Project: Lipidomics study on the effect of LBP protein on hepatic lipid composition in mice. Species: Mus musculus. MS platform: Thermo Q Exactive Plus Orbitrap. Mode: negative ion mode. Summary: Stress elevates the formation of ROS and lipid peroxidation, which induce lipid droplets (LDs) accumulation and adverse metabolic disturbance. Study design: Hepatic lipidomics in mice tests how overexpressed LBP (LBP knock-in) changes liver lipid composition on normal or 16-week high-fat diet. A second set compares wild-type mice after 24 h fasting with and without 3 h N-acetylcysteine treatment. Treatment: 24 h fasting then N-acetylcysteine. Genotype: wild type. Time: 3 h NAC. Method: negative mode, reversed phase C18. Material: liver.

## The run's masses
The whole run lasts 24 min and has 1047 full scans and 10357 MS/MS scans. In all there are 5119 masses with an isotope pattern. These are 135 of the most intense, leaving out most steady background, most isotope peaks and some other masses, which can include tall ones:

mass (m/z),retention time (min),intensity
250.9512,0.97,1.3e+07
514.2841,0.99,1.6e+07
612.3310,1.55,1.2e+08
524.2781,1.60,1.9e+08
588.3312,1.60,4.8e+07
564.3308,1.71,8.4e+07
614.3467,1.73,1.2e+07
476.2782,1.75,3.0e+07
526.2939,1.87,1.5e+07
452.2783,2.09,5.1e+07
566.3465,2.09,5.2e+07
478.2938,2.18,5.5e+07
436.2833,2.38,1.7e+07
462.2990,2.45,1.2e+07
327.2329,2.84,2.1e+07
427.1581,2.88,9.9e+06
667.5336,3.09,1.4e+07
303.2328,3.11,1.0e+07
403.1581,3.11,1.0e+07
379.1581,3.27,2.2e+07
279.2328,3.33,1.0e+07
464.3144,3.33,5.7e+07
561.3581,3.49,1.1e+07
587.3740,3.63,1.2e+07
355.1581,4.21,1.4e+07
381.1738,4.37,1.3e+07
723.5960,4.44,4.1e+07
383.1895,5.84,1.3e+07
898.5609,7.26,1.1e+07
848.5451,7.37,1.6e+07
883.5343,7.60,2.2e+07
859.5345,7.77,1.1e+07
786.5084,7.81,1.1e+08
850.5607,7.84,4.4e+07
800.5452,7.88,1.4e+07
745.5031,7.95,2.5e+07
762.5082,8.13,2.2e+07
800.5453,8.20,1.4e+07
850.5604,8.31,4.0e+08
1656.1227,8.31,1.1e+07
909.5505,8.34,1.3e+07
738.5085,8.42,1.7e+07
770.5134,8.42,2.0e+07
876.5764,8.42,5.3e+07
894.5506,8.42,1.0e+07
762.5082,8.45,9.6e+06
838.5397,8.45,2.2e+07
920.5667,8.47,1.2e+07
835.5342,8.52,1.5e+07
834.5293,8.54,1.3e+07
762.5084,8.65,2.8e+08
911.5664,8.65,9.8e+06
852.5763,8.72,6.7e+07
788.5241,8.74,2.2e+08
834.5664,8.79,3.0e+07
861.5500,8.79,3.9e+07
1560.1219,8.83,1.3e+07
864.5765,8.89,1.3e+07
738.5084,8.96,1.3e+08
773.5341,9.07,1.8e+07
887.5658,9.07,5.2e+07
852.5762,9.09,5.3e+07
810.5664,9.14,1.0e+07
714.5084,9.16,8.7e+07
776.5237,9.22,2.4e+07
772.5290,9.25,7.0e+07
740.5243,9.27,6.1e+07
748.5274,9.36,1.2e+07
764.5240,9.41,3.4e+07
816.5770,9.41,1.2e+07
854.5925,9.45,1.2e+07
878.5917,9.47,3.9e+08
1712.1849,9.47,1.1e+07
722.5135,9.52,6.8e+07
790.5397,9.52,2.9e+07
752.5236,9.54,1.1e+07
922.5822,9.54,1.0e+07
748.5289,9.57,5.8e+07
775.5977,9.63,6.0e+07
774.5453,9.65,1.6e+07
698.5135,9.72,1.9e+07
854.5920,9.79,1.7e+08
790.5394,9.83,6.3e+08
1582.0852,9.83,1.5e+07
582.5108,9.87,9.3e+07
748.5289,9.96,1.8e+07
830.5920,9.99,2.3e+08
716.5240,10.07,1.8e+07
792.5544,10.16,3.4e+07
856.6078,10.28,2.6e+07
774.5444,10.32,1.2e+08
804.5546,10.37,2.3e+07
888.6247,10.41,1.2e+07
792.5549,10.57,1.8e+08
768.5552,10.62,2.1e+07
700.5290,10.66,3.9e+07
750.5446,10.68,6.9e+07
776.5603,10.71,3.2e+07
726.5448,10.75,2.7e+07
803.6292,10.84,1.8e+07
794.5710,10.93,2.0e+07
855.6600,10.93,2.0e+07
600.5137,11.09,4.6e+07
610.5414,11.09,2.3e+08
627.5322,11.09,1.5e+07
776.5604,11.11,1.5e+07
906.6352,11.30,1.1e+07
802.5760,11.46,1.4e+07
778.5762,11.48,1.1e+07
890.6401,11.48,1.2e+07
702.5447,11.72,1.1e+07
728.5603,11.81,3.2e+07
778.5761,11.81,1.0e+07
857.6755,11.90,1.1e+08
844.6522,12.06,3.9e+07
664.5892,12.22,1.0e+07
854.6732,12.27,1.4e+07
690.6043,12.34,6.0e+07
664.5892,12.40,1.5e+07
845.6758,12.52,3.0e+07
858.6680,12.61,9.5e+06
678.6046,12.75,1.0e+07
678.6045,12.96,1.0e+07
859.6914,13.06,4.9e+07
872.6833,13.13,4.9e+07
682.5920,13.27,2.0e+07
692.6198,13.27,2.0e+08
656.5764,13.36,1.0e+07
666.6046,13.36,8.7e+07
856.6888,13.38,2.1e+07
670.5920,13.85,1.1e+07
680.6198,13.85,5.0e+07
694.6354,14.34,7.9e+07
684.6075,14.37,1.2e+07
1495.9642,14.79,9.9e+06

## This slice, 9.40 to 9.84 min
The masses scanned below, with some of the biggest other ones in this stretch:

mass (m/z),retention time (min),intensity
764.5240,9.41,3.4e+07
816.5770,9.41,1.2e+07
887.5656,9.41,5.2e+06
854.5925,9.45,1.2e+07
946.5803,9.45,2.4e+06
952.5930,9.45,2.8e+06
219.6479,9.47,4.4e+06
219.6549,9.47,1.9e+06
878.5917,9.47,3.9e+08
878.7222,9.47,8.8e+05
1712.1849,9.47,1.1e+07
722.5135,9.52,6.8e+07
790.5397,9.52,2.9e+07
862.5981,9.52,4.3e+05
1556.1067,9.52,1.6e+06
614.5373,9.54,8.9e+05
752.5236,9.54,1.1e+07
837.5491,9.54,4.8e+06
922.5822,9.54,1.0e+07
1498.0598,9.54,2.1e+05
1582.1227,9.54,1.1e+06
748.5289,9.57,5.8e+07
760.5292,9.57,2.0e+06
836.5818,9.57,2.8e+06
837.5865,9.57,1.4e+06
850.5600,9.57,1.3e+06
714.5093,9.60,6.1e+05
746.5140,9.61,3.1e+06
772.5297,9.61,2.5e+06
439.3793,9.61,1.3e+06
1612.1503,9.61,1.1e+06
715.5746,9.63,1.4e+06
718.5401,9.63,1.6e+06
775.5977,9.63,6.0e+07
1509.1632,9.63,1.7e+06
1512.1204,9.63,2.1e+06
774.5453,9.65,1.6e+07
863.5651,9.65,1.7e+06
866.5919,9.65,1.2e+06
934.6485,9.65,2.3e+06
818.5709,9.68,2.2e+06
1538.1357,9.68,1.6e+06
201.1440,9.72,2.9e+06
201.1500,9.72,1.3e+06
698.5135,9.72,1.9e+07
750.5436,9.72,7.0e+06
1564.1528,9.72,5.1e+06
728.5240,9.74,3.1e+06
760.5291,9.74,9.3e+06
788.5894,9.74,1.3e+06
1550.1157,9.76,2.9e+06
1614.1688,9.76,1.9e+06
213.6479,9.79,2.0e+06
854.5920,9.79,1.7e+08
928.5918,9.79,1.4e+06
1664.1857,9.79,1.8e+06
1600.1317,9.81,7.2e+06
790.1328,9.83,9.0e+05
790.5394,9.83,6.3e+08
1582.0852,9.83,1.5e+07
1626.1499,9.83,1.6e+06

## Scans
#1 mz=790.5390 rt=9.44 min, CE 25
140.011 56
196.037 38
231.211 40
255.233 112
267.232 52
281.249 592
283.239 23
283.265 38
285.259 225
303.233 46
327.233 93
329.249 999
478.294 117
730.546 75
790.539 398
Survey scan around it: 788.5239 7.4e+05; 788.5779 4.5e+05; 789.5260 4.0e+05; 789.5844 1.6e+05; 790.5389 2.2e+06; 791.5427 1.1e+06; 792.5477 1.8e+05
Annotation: Level 3: PE 18:1_22:5 | C45H78NO8P | [M-H]-. Double-bond positions are not determined.
Assigned peaks: 140.011 C2H7NO4P-; 231.211 C17H27-; 255.233 C16H31O2-; 267.232 C17H31O2-; 281.249 C18H33O2-; 285.259 C21H33-; 303.233 C20H31O2-; 327.233 C22H31O2-; 329.249 C22H33O2-; 478.294 C23H45NO7P-; 790.539 precursor

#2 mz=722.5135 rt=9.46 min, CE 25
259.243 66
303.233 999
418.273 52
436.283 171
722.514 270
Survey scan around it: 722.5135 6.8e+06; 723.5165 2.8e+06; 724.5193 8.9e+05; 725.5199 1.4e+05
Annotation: C41H73NO7P-; most likely C41H74NO7P as [M-H]-. No structure assigned. Class: Glycerophospholipids.
Assigned peaks: 259.243 C19H31-; 303.233 C20H31O2-; 418.273 C21H41NO5P-; 436.283 C21H43NO6P-; 722.514 precursor

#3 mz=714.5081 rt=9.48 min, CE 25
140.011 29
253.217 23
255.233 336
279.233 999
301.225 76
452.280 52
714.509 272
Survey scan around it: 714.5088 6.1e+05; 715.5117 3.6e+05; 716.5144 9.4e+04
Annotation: Lipid: PE 16:0_18:2 (C39H74NO8P, [M-H]-).
Assigned peaks: 255.233 C16H31O2-; 279.233 C18H31O2-; 714.509 precursor

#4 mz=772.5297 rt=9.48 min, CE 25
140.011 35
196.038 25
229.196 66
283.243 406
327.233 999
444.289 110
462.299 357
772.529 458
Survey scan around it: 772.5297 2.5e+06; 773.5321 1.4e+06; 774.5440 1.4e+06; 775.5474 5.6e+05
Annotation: C45H75NO7P-; most likely C45H76NO7P as [M-H]-. No structure assigned. Class: Glycerophospholipids.
Assigned peaks: 229.196 C17H25-; 283.243 C21H31-; 327.233 C22H31O2-; 444.289 C23H43NO5P-; 462.299 C23H45NO6P-; 772.529 precursor

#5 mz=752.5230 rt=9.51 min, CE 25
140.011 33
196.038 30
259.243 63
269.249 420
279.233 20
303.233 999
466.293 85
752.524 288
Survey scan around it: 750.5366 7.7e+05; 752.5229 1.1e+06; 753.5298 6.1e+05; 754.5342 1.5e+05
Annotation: Lipid: PE 17:0_20:4 (C42H76NO8P, [M-H]-). Chain lengths come from the fragments; sn-positions and double-bond positions are open.
Assigned peaks: 259.243 C19H31-; 269.249 C17H33O2-; 303.233 C20H31O2-; 466.293 C22H45NO7P-; 752.524 precursor

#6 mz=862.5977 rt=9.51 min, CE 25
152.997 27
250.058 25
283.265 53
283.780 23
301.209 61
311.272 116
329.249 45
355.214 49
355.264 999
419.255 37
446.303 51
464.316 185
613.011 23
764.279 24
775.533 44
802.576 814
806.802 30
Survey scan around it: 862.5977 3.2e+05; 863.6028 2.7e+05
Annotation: C49H85NO9P-; most likely C48H84NO7P as [M+HCOO]-. No structure assigned. Class: Glycerophospholipids.
Assigned peaks: 329.249 C22H33O2-; 355.264 C24H35O2-; 446.303 C23H45NO5P-; 464.316 C30H42NO3-; 802.576 C47H81NO7P-

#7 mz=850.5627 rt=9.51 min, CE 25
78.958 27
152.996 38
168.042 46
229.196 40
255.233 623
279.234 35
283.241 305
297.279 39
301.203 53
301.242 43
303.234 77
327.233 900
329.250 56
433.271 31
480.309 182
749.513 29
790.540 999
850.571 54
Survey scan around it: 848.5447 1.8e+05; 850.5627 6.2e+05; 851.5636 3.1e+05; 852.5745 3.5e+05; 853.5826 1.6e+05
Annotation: phosphatidylcholine; PC 16:0_22:6; C46H80NO8P; [M+HCOO]-. Chain lengths come from the fragments; sn-positions and double-bond positions are open.
Assigned peaks: 255.233 C16H31O2-; 301.203 C16H29O5-; 303.234 C20H31O2-; 327.233 C22H31O2-; 480.309 C23H47NO7P-; 790.540 C45H77NO8P-

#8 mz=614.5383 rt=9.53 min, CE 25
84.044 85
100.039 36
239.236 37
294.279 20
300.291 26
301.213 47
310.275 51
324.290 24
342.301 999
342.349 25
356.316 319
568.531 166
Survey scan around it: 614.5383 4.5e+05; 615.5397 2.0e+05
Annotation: Ion formula C36H72NO6-; adduct and structure open.
Assigned peaks: 310.275 C19H36NO2-; 342.301 C20H40NO3-; 356.316 C21H42NO3-; 568.531 C35H70NO4-

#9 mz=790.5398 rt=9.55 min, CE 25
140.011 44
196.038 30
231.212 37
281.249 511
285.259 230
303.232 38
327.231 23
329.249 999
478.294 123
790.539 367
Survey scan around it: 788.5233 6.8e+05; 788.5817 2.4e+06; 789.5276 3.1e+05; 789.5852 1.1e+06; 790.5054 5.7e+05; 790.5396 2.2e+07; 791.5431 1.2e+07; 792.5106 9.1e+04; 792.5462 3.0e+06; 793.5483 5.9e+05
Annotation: Lipid: PE 18:1_22:5 (C45H78NO8P, [M-H]-). Double-bond positions are not determined.
Assigned peaks: 140.011 C2H7NO4P-; 281.249 C18H33O2-; 285.259 C21H33-; 329.249 C22H33O2-; 478.294 C23H45NO7P-; 790.539 precursor

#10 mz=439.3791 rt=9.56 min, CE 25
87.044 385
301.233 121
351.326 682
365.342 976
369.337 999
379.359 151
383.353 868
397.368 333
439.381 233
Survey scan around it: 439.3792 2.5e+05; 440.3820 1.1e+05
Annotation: Ion formula C27H51O4-; adduct and structure open. Class: Fatty Acyls.
Assigned peaks: 351.326 C23H43O2-; 365.342 C24H45O2-; 369.337 C23H45O3-; 379.359 C25H47O2-; 383.353 C24H47O3-; 397.368 C25H49O3-; 439.381 precursor

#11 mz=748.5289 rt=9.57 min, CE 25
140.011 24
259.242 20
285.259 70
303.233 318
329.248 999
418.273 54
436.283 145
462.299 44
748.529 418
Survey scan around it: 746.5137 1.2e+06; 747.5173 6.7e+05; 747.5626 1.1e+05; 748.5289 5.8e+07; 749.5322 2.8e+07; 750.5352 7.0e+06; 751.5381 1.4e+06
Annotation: Ion formula C43H75NO7P-; adduct and structure open. Class: Glycerophospholipids.
Assigned peaks: 285.259 C21H33-; 303.233 C20H31O2-; 329.248 C22H33O2-; 418.273 C21H41NO5P-; 436.283 C21H43NO6P-; 462.299 C23H45NO6P-; 748.529 precursor

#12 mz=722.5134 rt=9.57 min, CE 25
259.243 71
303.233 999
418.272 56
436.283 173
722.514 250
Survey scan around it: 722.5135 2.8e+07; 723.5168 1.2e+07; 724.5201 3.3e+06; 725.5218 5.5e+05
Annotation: C41H73NO7P-; most likely C41H74NO7P as [M-H]-. No structure assigned. Class: Glycerophospholipids.
Assigned peaks: 259.243 C19H31-; 303.233 C20H31O2-; 418.272 C21H41NO5P-; 436.283 C21H43NO6P-; 722.514 precursor

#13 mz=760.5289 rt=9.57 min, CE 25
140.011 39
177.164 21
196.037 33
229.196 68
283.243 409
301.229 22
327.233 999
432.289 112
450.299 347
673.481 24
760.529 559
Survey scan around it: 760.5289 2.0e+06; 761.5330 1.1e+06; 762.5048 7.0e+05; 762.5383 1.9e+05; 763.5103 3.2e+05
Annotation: C44H75NO7P-; most likely C44H76NO7P as [M-H]-. No structure assigned.
Assigned peaks: 229.196 C17H25-; 283.243 C21H31-; 327.233 C22H31O2-; 432.289 C22H43NO5P-; 450.299 C22H45NO6P-; 760.529 precursor

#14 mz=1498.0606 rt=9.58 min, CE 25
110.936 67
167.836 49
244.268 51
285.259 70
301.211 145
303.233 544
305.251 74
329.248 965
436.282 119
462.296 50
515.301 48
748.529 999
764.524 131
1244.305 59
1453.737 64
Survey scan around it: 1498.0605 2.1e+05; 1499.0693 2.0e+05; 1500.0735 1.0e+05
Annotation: Best ion formula, uncertain: C86H151N2O14P2-. Another ion of the same compound would help confirm this.
Assigned peaks: 285.259 C21H33-; 303.233 C20H31O2-; 436.282 C21H43NO6P-

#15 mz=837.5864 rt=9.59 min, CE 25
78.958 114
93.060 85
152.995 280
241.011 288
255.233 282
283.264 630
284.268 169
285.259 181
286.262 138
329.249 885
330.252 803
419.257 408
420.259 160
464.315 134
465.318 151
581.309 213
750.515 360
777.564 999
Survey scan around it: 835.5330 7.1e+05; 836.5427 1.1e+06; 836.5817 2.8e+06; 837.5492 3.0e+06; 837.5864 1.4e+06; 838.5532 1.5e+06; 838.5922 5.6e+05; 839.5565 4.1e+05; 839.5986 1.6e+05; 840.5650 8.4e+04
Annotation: Best ion formula, uncertain: C44H86O12P-. The spectrum may be mixed.
Assigned peaks: 152.995 C3H6O5P-; 241.011 C6H10O8P-; 255.233 C16H31O2-; 283.264 C18H35O2-; 285.259 C21H33-; 329.249 C22H33O2-; 419.257 C21H40O6P-; 581.309 C27H50O11P-; 777.564 C42H82O10P-

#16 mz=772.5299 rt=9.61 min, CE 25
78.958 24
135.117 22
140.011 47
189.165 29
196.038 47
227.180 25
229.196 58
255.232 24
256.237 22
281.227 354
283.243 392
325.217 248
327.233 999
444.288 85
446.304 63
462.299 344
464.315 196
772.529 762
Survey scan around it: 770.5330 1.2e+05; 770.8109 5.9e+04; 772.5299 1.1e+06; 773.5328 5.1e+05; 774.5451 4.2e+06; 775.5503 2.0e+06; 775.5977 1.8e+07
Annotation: C45H75NO7P-; most likely C45H76NO7P as [M-H]-. No structure assigned. Class: Glycerophospholipids.
Assigned peaks: 140.011 C2H7NO4P-; 196.038 C5H11NO5P-; 229.196 C17H25-; 281.227 C21H29-; 283.243 C21H31-; 325.217 C22H29O2-; 327.233 C22H31O2-; 444.288 C23H43NO5P-; 446.304 C23H45NO5P-; 462.299 C23H45NO6P-; 464.315 C23H47NO6P-; 772.529 precursor

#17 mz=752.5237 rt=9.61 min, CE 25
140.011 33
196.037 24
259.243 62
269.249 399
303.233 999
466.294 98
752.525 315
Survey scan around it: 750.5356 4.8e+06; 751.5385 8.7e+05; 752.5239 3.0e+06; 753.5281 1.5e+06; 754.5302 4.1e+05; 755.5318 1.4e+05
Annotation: Level 3: PE 17:0_20:4 | C42H76NO8P | [M-H]-.
Assigned peaks: 259.243 C19H31-; 269.249 C17H33O2-; 303.233 C20H31O2-; 466.294 C22H45NO7P-; 752.525 precursor

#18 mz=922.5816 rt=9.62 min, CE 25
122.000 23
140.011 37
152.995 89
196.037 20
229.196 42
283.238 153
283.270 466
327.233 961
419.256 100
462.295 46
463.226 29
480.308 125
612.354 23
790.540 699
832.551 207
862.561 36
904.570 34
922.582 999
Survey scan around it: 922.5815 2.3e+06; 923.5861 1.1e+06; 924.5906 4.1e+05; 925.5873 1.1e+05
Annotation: A weak lead: PS 42:6, C48H82NO10P, [M+CH3COO]-.
Assigned peaks: 152.995 C3H6O5P-; 229.196 C17H25-; 327.233 C22H31O2-; 419.256 C21H40O6P-; 480.308 C23H47NO7P-; 790.540 C45H77NO8P-; 832.551 C47H79NO9P-; 922.582 precursor

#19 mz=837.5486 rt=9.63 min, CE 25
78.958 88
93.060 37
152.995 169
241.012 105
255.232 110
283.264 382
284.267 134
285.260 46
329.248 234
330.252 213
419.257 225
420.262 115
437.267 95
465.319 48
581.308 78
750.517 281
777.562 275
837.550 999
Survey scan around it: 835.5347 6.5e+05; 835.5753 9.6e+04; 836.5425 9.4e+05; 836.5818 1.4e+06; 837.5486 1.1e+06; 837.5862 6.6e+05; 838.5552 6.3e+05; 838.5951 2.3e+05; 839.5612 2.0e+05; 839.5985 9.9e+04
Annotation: Ion formula C46H79NO10P-; adduct and structure open. What was isolated is the M+1 isotope of that ion.

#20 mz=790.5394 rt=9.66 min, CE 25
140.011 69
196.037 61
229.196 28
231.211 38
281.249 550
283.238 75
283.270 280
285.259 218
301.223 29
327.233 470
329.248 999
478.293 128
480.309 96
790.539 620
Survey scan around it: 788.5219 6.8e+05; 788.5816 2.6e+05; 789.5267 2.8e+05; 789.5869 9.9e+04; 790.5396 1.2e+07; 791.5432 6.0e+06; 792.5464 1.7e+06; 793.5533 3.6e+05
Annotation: Fragments are those of a phosphatidylethanolamine. Mass fits PE 18:1_22:5, C45H78NO8P, as [M-H]-.
Assigned peaks: 140.011 C2H7NO4P-; 196.037 C5H11NO5P-; 281.249 C18H33O2-; 285.259 C21H33-; 327.233 C22H31O2-; 329.248 C22H33O2-; 478.293 C23H45NO7P-; 480.309 C23H47NO7P-; 790.539 precursor

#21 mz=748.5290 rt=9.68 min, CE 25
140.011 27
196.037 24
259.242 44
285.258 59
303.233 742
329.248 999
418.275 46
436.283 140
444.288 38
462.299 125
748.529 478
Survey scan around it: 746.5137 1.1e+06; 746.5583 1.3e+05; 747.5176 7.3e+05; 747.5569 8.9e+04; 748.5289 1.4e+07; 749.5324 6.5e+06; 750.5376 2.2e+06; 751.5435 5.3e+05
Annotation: Ion formula C43H75NO7P-; adduct and structure open.
Assigned peaks: 285.258 C21H33-; 303.233 C20H31O2-; 329.248 C22H33O2-; 436.283 C21H43NO6P-; 462.299 C23H45NO6P-; 748.529 precursor

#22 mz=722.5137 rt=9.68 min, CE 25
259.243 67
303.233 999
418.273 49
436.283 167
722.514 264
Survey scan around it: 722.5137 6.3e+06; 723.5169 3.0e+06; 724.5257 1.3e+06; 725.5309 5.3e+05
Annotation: C41H73NO7P-; most likely C41H74NO7P as [M-H]-. No structure assigned. Class: Glycerophospholipids.
Assigned peaks: 259.243 C19H31-; 303.233 C20H31O2-; 418.273 C21H41NO5P-; 436.283 C21H43NO6P-; 722.514 precursor

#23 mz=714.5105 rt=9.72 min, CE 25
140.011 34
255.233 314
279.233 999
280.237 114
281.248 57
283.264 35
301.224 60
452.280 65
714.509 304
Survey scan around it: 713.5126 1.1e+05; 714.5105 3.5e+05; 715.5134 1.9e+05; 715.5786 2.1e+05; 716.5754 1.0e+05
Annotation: Lipid: PE 16:0_18:2 (C39H74NO8P, [M-H]-). Chain lengths come from the fragments; sn-positions and double-bond positions are open.
Assigned peaks: 255.233 C16H31O2-; 279.233 C18H31O2-; 281.248 C18H33O2-; 714.509 precursor

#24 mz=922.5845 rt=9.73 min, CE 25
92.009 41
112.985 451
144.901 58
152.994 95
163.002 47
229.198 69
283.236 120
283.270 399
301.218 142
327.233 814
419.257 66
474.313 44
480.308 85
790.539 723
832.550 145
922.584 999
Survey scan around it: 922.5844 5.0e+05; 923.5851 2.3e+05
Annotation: A weak lead: PS 42:6, C48H82NO10P, [M+CH3COO]-.
Assigned peaks: 327.233 C22H31O2-; 419.257 C21H40O6P-; 474.313 C28H45NO3P-; 480.308 C23H47NO7P-; 790.539 C45H77NO8P-; 832.550 C47H79NO9P-; 922.584 precursor

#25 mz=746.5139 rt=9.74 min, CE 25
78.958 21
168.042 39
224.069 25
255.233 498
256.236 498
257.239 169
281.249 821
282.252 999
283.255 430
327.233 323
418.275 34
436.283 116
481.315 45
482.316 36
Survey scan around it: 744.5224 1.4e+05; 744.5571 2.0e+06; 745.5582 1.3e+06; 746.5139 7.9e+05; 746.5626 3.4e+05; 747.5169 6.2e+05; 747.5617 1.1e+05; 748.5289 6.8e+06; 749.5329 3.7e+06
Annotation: Best ion formula, uncertain: C43H73NO7P-.
Assigned peaks: 255.233 C16H31O2-; 281.249 C18H33O2-; 327.233 C22H31O2-; 436.283 C21H43NO6P-

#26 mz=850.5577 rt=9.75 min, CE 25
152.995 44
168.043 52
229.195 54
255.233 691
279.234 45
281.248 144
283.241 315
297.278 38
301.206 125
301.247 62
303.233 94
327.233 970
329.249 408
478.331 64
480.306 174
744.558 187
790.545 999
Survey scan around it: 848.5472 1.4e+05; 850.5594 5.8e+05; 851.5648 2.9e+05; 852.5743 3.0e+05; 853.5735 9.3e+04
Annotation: Ion formula C47H81NO10P-; adduct and structure open. Class: Glycerophospholipids.
Assigned peaks: 168.043 C4H11NO4P-; 229.195 C17H25-; 255.233 C16H31O2-; 281.248 C18H33O2-; 303.233 C20H31O2-; 327.233 C22H31O2-; 329.249 C22H33O2-

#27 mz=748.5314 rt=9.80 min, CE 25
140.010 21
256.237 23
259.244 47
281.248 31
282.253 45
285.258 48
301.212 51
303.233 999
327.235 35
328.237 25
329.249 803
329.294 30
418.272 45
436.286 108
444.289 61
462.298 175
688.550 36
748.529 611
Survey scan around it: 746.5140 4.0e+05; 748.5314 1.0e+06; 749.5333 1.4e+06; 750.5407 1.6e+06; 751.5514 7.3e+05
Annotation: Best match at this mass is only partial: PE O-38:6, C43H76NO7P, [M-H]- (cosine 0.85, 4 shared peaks).

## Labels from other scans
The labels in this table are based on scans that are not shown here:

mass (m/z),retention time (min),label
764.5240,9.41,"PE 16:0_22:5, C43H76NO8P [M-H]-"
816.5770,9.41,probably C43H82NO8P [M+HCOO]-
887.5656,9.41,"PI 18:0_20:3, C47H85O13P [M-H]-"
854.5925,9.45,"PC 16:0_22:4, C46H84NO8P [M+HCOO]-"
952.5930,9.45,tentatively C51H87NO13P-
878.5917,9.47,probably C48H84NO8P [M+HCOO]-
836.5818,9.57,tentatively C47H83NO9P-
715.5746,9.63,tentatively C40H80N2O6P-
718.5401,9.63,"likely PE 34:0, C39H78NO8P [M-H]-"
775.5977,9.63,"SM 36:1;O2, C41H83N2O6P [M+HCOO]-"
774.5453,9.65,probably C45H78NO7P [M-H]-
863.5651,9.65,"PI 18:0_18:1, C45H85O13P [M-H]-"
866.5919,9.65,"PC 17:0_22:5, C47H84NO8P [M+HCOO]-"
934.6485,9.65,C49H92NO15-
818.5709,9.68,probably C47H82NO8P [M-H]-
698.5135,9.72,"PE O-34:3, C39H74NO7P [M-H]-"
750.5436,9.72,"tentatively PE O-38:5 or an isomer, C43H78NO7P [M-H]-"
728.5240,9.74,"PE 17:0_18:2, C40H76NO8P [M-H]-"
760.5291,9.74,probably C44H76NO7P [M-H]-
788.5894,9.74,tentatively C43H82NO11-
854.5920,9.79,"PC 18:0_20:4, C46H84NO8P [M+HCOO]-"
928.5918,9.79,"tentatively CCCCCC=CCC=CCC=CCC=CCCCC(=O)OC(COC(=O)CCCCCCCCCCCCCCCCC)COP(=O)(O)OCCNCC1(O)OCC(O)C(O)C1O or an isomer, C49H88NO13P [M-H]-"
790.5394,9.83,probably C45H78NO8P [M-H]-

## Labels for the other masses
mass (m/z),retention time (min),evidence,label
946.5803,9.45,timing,probably [M+HCOO+HCOONa]- of the molecule that gives 878.5917 (C48H84NO8P)
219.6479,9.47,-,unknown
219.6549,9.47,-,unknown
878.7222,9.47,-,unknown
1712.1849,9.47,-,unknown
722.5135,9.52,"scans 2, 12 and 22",probably C41H74NO7P [M-H]-
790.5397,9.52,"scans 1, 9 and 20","PE 18:1_22:5, C45H78NO8P [M-H]-"
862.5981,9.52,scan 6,probably C48H84NO7P [M+HCOO]-
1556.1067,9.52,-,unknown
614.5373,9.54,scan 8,C36H72NO6-
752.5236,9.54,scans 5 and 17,"PE 17:0_20:4, C42H76NO8P [M-H]-"
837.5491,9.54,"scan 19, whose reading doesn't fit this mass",unknown
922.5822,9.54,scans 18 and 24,"tentatively PS 42:6, C48H82NO10P [M+CH3COO]-"
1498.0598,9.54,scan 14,tentatively C86H151N2O14P2-
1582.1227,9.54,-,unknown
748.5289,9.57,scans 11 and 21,C43H75NO7P-
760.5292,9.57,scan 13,probably C44H76NO7P [M-H]-
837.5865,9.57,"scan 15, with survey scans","probably an isotope peak of 836.5818, and not the ion that its scan alone suggests"
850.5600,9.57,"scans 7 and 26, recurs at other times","PC 16:0_22:6, C46H80NO8P [M+HCOO]- (perhaps background, or a peak's tail)"
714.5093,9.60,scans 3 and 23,"PE 16:0_18:2, C39H74NO8P [M-H]-"
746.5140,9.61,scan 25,tentatively C43H73NO7P-
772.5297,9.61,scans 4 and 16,probably C45H76NO7P [M-H]-
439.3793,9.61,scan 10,C27H51O4-
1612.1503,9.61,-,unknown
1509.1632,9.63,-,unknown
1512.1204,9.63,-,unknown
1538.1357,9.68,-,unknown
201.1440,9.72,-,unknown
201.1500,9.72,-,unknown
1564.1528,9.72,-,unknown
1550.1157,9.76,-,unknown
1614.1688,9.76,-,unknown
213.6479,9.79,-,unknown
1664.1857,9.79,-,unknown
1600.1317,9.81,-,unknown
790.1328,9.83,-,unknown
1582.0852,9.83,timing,probably [2M-H]- of the molecule that gives 790.5394 (C45H78NO8P)
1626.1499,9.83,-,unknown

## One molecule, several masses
- At 9.47 min, 2 masses probably come from one molecule, C48H84NO8P: 878.5917 [M+HCOO]- and 946.5803 [M+HCOO+HCOONa]-.
- At 9.83 min, 2 masses probably come from one molecule, C45H78NO8P: 790.5394 [M-H]- and 1582.0852 [2M-H]-.